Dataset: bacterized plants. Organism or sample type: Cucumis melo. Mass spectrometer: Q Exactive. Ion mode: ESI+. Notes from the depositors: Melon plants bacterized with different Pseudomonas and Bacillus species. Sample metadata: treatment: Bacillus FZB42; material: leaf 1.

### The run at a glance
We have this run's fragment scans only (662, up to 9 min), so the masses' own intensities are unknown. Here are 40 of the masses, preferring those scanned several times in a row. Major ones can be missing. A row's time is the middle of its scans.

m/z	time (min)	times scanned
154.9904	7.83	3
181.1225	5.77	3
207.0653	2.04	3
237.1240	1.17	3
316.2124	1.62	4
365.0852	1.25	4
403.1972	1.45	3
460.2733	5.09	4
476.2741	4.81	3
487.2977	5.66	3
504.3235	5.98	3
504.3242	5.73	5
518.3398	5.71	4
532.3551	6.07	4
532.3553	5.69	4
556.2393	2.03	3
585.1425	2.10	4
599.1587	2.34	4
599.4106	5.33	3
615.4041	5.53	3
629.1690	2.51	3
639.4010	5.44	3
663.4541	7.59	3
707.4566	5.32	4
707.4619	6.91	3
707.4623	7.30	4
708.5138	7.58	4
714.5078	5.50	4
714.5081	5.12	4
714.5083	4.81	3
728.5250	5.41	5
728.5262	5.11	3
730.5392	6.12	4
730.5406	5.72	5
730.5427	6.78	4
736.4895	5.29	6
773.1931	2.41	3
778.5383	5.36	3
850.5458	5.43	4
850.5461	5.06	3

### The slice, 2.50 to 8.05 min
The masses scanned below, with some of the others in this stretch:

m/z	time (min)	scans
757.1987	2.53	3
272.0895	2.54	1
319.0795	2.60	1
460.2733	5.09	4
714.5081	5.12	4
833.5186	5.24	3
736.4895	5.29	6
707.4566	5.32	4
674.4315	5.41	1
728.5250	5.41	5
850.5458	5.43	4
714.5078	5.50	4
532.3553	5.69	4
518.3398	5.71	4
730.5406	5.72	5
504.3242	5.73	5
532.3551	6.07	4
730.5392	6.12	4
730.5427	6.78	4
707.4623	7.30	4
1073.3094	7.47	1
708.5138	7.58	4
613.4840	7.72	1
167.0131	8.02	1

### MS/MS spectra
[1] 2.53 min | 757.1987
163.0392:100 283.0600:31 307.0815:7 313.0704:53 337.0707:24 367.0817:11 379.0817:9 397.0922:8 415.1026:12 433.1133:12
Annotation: Tentatively O=C(C=Cc1ccc(O)c(O)c1)OCC1OC(OC2C(c3c(O)cc4oc(-c5ccc(O)cc5)cc(=O)c4c3O)OC(CO)C(O)C2O)C(O)C(O)C1O or a related isomer (C36H36O18, [M+H]+).
Ranked candidates for C36H36O18 [M+H]+:
- O=C(C=Cc1ccc(O)c(O)c1)OCC1OC(OC2C(c3c(O)cc4oc(-c5ccc(O)cc5)cc(=O)c4c3O)OC(CO)C(O)C2O)C(O)C(O)C1O 0.23
- Isovitexin 7-O-(6'''-caffeoyl)-glucopyranoside, O=C(C=Cc1ccc(O)c(O)c1)OCC1OC(Oc2cc3oc(-c4ccc(O)cc4)cc(=O)c3c(O)c2C2OC(CO)C(O)C(O)C2O)C(O)C(O)C1O 0.08
- something else 0.69
Peak assignments:
- m/z 163.0392 C9H7O3+
- m/z 283.0600 C16H11O5+
- m/z 307.0815 C15H15O7+
- m/z 313.0704 C17H13O6+
- m/z 337.0707 C19H13O6+
- m/z 367.0817 C20H15O7+
- m/z 379.0817 C21H15O7+
- m/z 397.0922 C21H17O8+
- m/z 415.1026 C21H19O9+
- m/z 433.1133 C21H21O10+

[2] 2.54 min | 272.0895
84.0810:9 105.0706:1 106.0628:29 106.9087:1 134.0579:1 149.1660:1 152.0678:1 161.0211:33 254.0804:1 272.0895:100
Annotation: C13H15NNaO4+; most likely C13H15NO4 as [M+Na]+. No structure assigned.
Ranked candidates for C13H15NO4 [M+Na]+:
- 1-(3-hydroxybenzoyl)piperidine-2-carboxylic acid, O=C(O)C1CCCCN1C(=O)c1cccc(O)c1 0.17
- something else 0.83
Peak assignments:
- m/z 84.0810 C5H10N+
- m/z 106.0628 C5H9NNa+
- m/z 161.0211 C7H6NaO3+
- m/z 272.0895 precursor

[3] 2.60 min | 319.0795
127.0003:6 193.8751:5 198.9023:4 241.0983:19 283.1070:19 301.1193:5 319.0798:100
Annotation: Ion formula C14H16NaO7+; adduct and structure open. This ion alone may not settle the call.

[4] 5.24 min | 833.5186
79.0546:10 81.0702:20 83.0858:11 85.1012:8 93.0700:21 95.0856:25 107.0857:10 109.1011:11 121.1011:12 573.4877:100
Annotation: Tentatively the lipid PI 34:3 (C43H77O13P, [M+H]+).
Peak assignments:
- m/z 79.0546 C6H7+
- m/z 81.0702 C6H9+
- m/z 83.0858 C6H11+
- m/z 85.1012 C6H13+
- m/z 93.0700 C7H9+
- m/z 95.0856 C7H11+
- m/z 107.0857 C8H11+
- m/z 109.1011 C8H13+
- m/z 121.1011 C9H13+
- m/z 573.4877 C37H65O4+

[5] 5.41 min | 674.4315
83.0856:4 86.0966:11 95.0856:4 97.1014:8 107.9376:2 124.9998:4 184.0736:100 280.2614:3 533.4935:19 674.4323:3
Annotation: Small ions: 97.1014 C7H13+, 86.0966 C5H12N+.

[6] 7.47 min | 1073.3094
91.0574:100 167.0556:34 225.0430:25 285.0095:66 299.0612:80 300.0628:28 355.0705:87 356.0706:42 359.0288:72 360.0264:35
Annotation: Reads as siloxane background ion.

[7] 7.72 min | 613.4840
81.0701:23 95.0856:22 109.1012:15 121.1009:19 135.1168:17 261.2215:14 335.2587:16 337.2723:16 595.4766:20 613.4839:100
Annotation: Best ion formula, uncertain: C39H65O5+.
Peak assignments:
- m/z 81.0701 C6H9+
- m/z 95.0856 C7H11+
- m/z 109.1012 C8H13+
- m/z 121.1009 C9H13+
- m/z 135.1168 C10H15+
- m/z 261.2215 C18H29O+
- m/z 335.2587 C21H35O3+
- m/z 613.4839 precursor

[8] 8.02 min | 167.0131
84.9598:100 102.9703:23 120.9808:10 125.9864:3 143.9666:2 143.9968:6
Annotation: Reads as inorganic or metal-containing ion.

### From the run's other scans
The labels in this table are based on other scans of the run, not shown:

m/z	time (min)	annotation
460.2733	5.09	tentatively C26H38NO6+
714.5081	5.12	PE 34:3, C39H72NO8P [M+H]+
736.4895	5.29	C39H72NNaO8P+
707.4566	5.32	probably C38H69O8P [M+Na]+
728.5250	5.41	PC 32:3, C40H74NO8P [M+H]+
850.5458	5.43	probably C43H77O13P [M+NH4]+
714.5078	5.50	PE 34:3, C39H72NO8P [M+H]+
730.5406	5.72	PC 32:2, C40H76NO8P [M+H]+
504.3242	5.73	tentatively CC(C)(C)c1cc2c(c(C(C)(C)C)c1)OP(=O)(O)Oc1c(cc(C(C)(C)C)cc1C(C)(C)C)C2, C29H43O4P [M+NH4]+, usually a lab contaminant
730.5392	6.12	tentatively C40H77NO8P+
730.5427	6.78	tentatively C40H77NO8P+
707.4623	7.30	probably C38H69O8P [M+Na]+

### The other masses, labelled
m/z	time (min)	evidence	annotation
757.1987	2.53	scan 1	tentatively O=C(C=Cc1ccc(O)c(O)c1)OCC1OC(OC2C(c3c(O)cc4oc(-c5ccc(O)cc5)cc(=O)c4c3O)OC(CO)C(O)C2O)C(O)C(O)C1O or an isomer, C36H36O18 [M+H]+
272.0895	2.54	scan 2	probably C13H15NO4 [M+Na]+
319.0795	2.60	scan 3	probably C14H16NaO7+
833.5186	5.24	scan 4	tentatively PI 34:3, C43H77O13P [M+H]+
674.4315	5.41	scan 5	unknown
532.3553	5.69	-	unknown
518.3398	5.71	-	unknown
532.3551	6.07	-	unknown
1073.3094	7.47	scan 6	probably a siloxane background ion
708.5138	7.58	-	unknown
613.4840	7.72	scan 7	tentatively C39H65O5+
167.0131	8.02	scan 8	probably an inorganic or metal-containing ion